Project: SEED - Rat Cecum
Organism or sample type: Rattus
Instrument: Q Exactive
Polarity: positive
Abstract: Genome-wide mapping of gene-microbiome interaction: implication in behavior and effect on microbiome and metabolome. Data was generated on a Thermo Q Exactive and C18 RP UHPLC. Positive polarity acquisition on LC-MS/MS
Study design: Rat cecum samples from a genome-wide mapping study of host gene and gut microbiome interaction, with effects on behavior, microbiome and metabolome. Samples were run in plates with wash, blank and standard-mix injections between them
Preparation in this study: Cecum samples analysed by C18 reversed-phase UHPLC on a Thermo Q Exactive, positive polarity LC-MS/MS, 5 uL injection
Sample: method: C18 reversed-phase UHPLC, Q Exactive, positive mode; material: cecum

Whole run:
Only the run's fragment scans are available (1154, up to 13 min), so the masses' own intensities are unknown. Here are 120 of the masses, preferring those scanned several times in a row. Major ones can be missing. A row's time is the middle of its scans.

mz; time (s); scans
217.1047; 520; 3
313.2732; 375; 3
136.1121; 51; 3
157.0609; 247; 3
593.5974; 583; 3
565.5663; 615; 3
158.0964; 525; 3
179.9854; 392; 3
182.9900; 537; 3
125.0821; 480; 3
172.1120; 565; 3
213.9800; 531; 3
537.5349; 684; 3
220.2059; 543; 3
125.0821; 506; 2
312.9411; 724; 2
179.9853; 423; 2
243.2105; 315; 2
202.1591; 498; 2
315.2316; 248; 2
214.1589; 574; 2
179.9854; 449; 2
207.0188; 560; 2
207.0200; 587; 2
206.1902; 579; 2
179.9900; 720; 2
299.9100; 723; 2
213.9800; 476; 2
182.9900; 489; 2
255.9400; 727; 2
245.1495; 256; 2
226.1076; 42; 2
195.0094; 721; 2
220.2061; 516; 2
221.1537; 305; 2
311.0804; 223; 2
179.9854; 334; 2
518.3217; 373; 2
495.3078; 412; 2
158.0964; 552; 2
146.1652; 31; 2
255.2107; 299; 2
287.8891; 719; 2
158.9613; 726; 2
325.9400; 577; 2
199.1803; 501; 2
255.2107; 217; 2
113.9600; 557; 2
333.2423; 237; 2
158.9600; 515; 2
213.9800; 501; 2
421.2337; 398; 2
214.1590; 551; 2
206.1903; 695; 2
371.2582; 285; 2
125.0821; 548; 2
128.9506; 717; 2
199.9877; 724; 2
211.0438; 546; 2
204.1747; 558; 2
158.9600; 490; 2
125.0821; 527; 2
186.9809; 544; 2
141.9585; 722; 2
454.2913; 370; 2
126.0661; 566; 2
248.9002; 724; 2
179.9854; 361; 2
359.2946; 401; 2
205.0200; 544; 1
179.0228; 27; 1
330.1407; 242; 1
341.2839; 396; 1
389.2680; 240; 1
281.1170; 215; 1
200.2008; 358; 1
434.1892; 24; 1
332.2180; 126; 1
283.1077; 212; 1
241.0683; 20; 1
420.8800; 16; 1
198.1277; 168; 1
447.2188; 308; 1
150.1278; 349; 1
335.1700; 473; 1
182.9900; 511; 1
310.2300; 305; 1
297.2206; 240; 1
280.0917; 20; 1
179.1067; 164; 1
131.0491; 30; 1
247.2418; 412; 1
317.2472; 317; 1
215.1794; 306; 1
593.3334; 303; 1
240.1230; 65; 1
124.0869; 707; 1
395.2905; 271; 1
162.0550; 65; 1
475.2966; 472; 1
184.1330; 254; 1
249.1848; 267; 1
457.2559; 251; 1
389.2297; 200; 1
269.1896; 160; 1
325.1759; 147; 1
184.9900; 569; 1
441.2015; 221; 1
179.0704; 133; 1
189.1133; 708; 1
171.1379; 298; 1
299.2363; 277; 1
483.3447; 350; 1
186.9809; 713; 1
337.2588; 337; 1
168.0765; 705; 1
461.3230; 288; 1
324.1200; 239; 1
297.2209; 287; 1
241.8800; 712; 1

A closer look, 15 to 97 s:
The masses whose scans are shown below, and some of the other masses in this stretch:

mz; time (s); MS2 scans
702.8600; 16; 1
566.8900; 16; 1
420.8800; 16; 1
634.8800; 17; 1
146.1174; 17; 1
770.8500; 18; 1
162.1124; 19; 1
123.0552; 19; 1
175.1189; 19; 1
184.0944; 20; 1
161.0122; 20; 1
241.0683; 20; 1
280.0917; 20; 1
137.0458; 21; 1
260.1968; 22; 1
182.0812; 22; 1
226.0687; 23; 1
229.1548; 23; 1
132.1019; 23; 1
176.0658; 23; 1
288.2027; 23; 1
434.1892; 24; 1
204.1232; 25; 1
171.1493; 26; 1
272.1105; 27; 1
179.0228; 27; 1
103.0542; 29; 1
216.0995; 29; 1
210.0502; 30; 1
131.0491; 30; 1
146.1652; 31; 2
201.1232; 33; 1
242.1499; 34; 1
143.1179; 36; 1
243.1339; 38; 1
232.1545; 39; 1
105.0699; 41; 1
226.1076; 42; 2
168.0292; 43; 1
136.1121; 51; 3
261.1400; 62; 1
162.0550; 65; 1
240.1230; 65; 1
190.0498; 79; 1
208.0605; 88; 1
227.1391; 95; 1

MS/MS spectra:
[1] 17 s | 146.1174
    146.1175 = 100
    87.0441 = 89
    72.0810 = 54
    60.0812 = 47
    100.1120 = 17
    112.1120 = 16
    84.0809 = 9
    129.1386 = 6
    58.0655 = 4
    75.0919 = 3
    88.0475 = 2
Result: Composition C7H16NO2+; not identified further.
Annotated peaks: 60.0812 = C3H10N+ (C4H6O2 lost) | 72.0810 = C4H10N+ (C3H6O2 lost) | 84.0809 = C5H10N+ (C2H6O2 lost) | 87.0441 = C4H7O2+ (C3H9N lost) | 100.1120 = C6H14N+ (CH2O2 lost) | 146.1175 = precursor

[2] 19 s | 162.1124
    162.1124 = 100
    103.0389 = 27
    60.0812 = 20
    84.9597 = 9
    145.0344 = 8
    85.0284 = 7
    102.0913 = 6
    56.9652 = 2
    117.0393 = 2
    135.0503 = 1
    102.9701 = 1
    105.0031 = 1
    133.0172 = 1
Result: Composition C7H16NO3+; not identified further. Likely class: Organonitrogen compounds.
Annotated peaks: 60.0812 = C3H10N+ (C4H6O3 lost) | 85.0284 = C4H5O2+ | 102.0913 = C5H12NO+ (C2H4O2 lost) | 103.0389 = C4H7O3+ (C3H9N lost) | 162.1124 = precursor

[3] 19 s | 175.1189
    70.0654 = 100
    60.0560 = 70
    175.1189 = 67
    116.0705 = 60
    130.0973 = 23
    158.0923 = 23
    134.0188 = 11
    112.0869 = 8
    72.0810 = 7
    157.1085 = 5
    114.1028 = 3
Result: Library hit: Arginine; C6H14N4O2; [M+H]+; N=C(N)NCCCC(N)C(=O)O. Regioisomers cannot be ruled out by MS2. (Organic acids and derivatives > Carboxylic acids and derivatives).
Annotated peaks: 70.0654 = C4H8N+ (C2H7N3O2 lost) | 72.0810 = C4H10N+ (C2H5N3O2 lost) | 112.0869 = C5H10N3+ (CH5NO2 lost) | 114.1028 = C5H12N3+ (CH3NO2 lost) | 116.0705 = C5H10NO2+ (*CCCC(N)C(=O)O) | 130.0973 = C5H12N3O+ (CH3NO lost) | 157.1085 = C6H13N4O+ (H2O lost) | 158.0923 = C6H12N3O2+ (NH3 lost) | 175.1189 = precursor

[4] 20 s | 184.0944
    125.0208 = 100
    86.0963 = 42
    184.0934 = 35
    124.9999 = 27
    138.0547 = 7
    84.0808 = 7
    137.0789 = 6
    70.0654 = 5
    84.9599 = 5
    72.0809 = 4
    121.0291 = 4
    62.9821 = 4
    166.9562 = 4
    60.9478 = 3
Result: Tentatively Carnitine, C[N+](C)(C)CC(O)CC(=O)O (C7H15NO3, [M+Na]+).
Annotated peaks: 70.0654 = C4H8N+ (C3H7NaO3 lost) | 72.0809 = C4H10N+ (C3H5NaO3 lost) | 84.0808 = C5H10N+ (C2H5NaO3 lost) | 86.0963 = C5H12N+ (C2H3NaO3 lost) | 125.0208 = C4H6NaO3+ (C3H9N lost) | 184.0934 = precursor
Candidates for C7H16NO3 [M+Na]+, with the chance of each: 0.62 Carnitine, C[N+](C)(C)CC(O)CC(=O)O | 0.38 something else

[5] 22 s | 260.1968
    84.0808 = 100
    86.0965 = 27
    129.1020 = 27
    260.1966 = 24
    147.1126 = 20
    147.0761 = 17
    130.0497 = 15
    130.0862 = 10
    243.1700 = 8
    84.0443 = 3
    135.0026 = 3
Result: H-Lys-Leu-OH, CC(C)CC(NC(=O)C(N)CCCCN)C(=O)O or a close isomer (C12H25N3O3, [M+H]+). Likely class: Carboxylic acids and derivatives.
Annotated peaks: 84.0808 = C5H10N+ (C7H16N2O3 lost) | 86.0965 = C5H12N+ (C7H14N2O3 lost) | 129.1020 = C6H13N2O+ (C6H13NO2 lost) | 130.0497 = C5H8NO3+ (C7H18N2 lost) | 130.0862 = C6H12NO2+ (C6H14N2O lost) | 147.0761 = C5H11N2O3+ (C7H15N lost) | 147.1126 = C6H15N2O2+ (C6H11NO lost) | 243.1700 = C12H23N2O3+ (NH3 lost) | 260.1966 = precursor
Candidates for C12H25N3O3 [M+H]+, with the chance of each: 0.46 H-Lys-Leu-OH, CC(C)CC(NC(=O)C(N)CCCCN)C(=O)O | 0.04 Lysyl-Isoleucine, CCC(C)C(NC(=O)C(N)CCCCN)C(=O)O | 0.50 something else

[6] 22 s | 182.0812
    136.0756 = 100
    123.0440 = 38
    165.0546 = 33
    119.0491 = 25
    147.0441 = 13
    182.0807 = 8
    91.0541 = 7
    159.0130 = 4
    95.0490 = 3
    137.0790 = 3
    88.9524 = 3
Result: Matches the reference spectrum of Tyrosine. Formula C9H11NO3, ion [M+H]+, structure NC(Cc1ccc(O)cc1)C(=O)O. Class: Organic acids and derivatives > Carboxylic acids and derivatives.
Annotated peaks: 91.0541 = C7H7+ (C2H5NO3 lost) | 95.0490 = C6H7O+ (C3H5NO2 lost) | 119.0491 = C8H7O+ (CH5NO2 lost) | 123.0440 = C7H7O2+ (C2H5NO lost) | 136.0756 = C8H10NO+ (CH2O2 lost) | 147.0441 = C9H7O2+ (H2O + NH3 lost) | 165.0546 = C9H9O3+ (NH3 lost) | 182.0807 = precursor

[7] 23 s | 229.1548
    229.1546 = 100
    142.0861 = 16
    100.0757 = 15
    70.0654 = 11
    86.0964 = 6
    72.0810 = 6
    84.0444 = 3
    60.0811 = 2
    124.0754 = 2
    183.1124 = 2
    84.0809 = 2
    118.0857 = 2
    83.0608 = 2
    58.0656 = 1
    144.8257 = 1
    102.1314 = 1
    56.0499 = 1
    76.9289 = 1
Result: Composition C11H21N2O3+; not identified further. Likely class: Carboxylic acids and derivatives.
Annotated peaks: 56.0499 = C3H6N+ (C8H15NO3 lost) | 58.0656 = C3H8N+ (C8H13NO3 lost) | 60.0811 = C3H10N+ (C8H11NO3 lost) | 70.0654 = C4H8N+ (C7H13NO3 lost) | 72.0810 = C4H10N+ (C7H11NO3 lost) | 83.0608 = C4H7N2+ (C7H14O3 lost) | 84.0444 = C4H6NO+ (C7H15NO2 lost) | 84.0809 = C5H10N+ (C6H11NO3 lost) | 86.0964 = C5H12N+ (C6H9NO3 lost) | 100.0757 = C5H10NO+ (C6H11NO2 lost) | 118.0857 = C5H12NO2+ (C6H9NO lost) | 124.0754 = C7H10NO+ (C4H11NO2 lost) | 142.0861 = C7H12NO2+ (C4H9NO lost) | 183.1124 = C9H15N2O2+ (C2H6O lost) | 229.1546 = precursor

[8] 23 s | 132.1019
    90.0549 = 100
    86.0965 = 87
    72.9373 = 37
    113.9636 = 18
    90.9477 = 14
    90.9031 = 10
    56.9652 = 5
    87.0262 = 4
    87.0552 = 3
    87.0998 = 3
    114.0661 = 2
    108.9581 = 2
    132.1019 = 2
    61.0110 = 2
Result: Composition C6H14NO2+; not identified further. Likely class: Carboxylic acids and derivatives. May be an in-source fragment.
Annotated peaks: 86.0965 = C5H12N+ (CH2O2 lost) | 90.0549 = C3H8NO2+ (C3H6 lost) | 132.1019 = precursor

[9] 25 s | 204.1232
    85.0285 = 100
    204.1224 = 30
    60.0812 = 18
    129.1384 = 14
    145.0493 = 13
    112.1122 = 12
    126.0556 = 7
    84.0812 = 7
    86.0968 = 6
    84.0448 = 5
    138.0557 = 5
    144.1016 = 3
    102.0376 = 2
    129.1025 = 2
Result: Composition C9H18NO4+; not identified further.
Annotated peaks: 60.0812 = C3H10N+ (C6H8O4 lost) | 84.0448 = C4H6NO+ (C5H12O3 lost) | 84.0812 = C5H10N+ (C4H8O4 lost) | 85.0285 = C4H5O2+ (C5H13NO2 lost) | 86.0968 = C5H12N+ (C4H6O4 lost) | 112.1122 = C7H14N+ (C2H4O4 lost) | 126.0556 = C6H8NO2+ | 138.0557 = C7H8NO2+ | 145.0493 = C6H9O4+ (C3H9N lost) | 204.1224 = precursor

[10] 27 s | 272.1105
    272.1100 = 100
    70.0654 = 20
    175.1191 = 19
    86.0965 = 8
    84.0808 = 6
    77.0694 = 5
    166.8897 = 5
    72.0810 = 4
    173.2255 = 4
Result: Composition C10H19NNaO6+; not identified further. Another ion of the same compound would help confirm this.
Annotated peaks: 70.0654 = C4H8N+ | 72.0810 = C4H10N+ | 84.0808 = C5H10N+ (C5H9NaO6 lost) | 86.0965 = C5H12N+ (C5H7NaO6 lost) | 272.1100 = precursor

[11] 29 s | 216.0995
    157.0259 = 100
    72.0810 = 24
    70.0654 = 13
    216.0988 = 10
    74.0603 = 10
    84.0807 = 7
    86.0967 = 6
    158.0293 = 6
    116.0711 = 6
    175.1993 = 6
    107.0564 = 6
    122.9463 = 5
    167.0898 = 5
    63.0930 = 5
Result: Ion C11H15NNaO2+, likely [M+Na]+ of C11H15NO2; structure open. Another ion of the same compound would help confirm this.
Annotated peaks: 70.0654 = C4H8N+ (C7H7NaO2 lost) | 72.0810 = C4H10N+ (C7H5NaO2 lost) | 74.0603 = C3H8NO+ (C8H7NaO lost) | 84.0807 = C5H10N+ (C6H5NaO2 lost) | 86.0967 = C5H12N+ (C6H3NaO2 lost) | 116.0711 = C5H10NO2+ (C6H5Na lost) | 157.0259 = C8H6NaO2+ (C3H9N lost) | 216.0988 = precursor

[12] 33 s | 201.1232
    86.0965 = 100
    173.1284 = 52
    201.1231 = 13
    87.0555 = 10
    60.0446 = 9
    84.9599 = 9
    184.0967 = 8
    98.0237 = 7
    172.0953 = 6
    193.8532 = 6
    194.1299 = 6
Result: Ion C9H17N2O3+, likely [M+H]+ of C9H16N2O3; structure open. Likely class: Carboxylic acids and derivatives.
Annotated peaks: 60.0446 = C2H6NO+ (C7H11NO2 lost) | 86.0965 = C5H12N+ (C4H5NO3 lost) | 87.0555 = C3H7N2O+ (C6H10O2 lost) | 98.0237 = C4H4NO2+ (C5H13NO lost) | 173.1284 = C8H17N2O2+ (CO lost) | 184.0967 = C9H14NO3+ (NH3 lost) | 201.1231 = precursor
Candidates for C9H16N2O3 [M+H]+, with the chance of each: 0.15 Cyclo-(Ile-Ser), CCC(C)C1NC(=O)C(CO)NC1=O | 0.15 CC(C)CC1N=C(O)C(CO)N=C1O | 0.70 something else

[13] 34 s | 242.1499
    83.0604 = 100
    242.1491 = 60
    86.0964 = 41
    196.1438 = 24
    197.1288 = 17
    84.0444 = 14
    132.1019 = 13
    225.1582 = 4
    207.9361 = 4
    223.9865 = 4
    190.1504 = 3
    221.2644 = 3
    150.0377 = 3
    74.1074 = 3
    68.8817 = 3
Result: Composition C11H20N3O3+; not identified further. Likely class: Carboxylic acids and derivatives.
Annotated peaks: 83.0604 = C4H7N2+ (C7H13NO3 lost) | 84.0444 = C4H6NO+ (C7H14N2O2 lost) | 86.0964 = C5H12N+ (C6H8N2O3 lost) | 132.1019 = C6H14NO2+ (C5H6N2O lost) | 196.1438 = C10H18N3O+ (CH2O2 lost) | 197.1288 = C10H17N2O2+ (CH3NO lost) | 242.1491 = precursor
Candidates, with the chance of each: 0.08 Gln-Leu, CC(C)CC(NC(=O)C(N)CCC(N)=O)C(=O)O as [M+H-H2O]+ | 0.06 CC(C)CC1NC(=O)C(CCC(N)=O)NC1=O as [M+H]+ | 0.03 Gln-Ile, CCC(C)C(NC(=O)C(N)CCC(N)=O)C(=O)O as [M+H-H2O]+ | 0.83 something else

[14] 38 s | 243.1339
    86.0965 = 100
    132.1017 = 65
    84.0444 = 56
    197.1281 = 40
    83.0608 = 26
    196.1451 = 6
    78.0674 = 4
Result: Composition C11H19N2O4+; not identified further. Likely class: Carboxylic acids and derivatives.
Annotated peaks: 83.0608 = C4H7N2+ (C7H12O4 lost) | 84.0444 = C4H6NO+ (C7H13NO3 lost) | 86.0965 = C5H12N+ (C6H7NO4 lost) | 132.1017 = C6H14NO2+ (C5H5NO2 lost) | 197.1281 = C10H17N2O2+ (CH2O2 lost)

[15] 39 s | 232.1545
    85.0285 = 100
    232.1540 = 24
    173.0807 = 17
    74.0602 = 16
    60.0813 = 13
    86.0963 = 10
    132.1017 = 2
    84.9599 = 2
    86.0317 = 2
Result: Fragments are those of a acylcarnitine. Mass fits CAR 4:0, C11H21NO4, as [M+H]+.
Annotated peaks: 60.0813 = C3H10N+ (C8H12O4 lost) | 74.0602 = C3H8NO+ (C8H14O3 lost) | 85.0285 = C4H5O2+ (C7H17NO2 lost) | 86.0963 = C5H12N+ (C6H10O4 lost) | 173.0807 = C8H13O4+ (C3H9N lost) | 232.1540 = precursor

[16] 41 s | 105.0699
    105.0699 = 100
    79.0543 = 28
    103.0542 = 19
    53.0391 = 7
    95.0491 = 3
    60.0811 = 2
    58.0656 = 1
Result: Composition C8H9+; not identified further.
Annotated peaks: 53.0391 = C4H5+ (C4H4 lost) | 79.0543 = C6H7+ (C2H2 lost) | 105.0699 = precursor

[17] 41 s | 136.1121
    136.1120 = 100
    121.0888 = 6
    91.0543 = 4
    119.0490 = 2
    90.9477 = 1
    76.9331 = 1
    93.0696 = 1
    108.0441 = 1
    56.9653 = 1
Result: Composition C9H14N+; not identified further.
Annotated peaks: 91.0543 = C7H7+ (C2H7N lost) | 93.0696 = C7H9+ (C2H5N lost) | 121.0888 = C8H11N+• | 136.1120 = precursor

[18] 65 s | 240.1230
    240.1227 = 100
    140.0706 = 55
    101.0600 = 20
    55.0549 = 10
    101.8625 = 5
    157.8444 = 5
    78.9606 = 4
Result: Composition C12H18NO4+; not identified further.
Annotated peaks: 55.0549 = C4H7+ (C8H11NO4 lost) | 101.0600 = C5H9O2+ (C7H9NO2 lost) | 140.0706 = C7H10NO2+ (C5H8O2 lost) | 240.1227 = precursor
Candidates for C12H17NO4 [M+H]+, with the chance of each: 0.17 CCc1c(O)c(=O)ccn1CCCCC(=O)O (in silico) | 0.83 something else

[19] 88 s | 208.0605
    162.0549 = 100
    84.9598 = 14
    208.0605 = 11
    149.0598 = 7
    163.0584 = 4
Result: Ion C10H10NO4+, likely [M+H]+ of C10H9NO4; structure open.
Annotated peaks: 149.0598 = C9H9O2+ (CHNO2 lost) | 162.0549 = C9H8NO2+ (CH2O2 lost) | 208.0605 = precursor

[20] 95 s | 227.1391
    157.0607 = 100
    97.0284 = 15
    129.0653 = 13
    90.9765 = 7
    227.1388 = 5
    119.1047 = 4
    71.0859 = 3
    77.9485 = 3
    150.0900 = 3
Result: Ion C11H19N2O3+, likely [M+H]+ of C11H18N2O3; structure open. Likely class: Azolidines.
Annotated peaks: 97.0284 = C5H5O2+ (C6H14N2O lost) | 129.0653 = C5H9N2O2+ (C6H10O lost) | 157.0607 = C6H9N2O3+ (C5H10 lost) | 227.1388 = precursor

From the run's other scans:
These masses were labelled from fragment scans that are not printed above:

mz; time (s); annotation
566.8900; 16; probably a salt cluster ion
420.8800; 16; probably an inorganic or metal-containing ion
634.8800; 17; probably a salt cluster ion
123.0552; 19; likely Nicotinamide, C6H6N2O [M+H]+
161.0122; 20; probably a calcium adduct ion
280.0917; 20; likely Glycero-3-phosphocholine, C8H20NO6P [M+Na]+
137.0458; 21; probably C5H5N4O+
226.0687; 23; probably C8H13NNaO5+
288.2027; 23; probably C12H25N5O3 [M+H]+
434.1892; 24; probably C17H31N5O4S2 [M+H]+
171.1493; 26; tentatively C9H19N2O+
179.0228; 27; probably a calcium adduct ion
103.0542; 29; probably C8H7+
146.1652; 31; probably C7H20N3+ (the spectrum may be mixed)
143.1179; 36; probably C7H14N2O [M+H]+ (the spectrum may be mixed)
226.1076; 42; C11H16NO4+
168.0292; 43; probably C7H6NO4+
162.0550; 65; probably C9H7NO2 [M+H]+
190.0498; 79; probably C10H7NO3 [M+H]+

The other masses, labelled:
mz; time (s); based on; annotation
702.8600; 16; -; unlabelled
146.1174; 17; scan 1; C7H16NO2+
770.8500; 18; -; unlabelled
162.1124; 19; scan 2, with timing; probably [M+H]+ of the molecule that gives 184.0944 (tentatively Carnitine)
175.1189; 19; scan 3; putatively Arginine, C6H14N4O2 [M+H]+
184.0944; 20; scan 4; tentatively Carnitine, C7H15NO3 [M+Na]+
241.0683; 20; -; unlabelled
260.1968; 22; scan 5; H-Lys-Leu-OH or an isomer, C12H25N3O3 [M+H]+
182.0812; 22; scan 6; putatively Tyrosine, C9H11NO3 [M+H]+
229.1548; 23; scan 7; C11H21N2O3+
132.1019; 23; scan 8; C6H14NO2+
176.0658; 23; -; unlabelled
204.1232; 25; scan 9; C9H18NO4+
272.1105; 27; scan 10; probably C10H19NNaO6+
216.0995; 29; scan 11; probably C11H15NO2 [M+Na]+
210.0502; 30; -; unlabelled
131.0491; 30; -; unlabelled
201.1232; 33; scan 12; probably C9H16N2O3 [M+H]+
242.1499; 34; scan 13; C11H20N3O3+
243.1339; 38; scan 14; C11H19N2O4+
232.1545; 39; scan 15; CAR 4:0, C11H21NO4 [M+H]+
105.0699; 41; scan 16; C8H9+
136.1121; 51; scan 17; C9H14N+
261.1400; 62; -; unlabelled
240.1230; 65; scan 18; C12H18NO4+
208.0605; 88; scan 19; probably C10H9NO4 [M+H]+
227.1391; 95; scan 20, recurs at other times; probably C11H18N2O3 [M+H]+ (perhaps background, or a peak's tail)

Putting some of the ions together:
- At 20 s, 2 masses probably come from one molecule, tentatively Carnitine (C7H15NO3): 184.0944 [M+Na]+ and 162.1124 [M+H]+.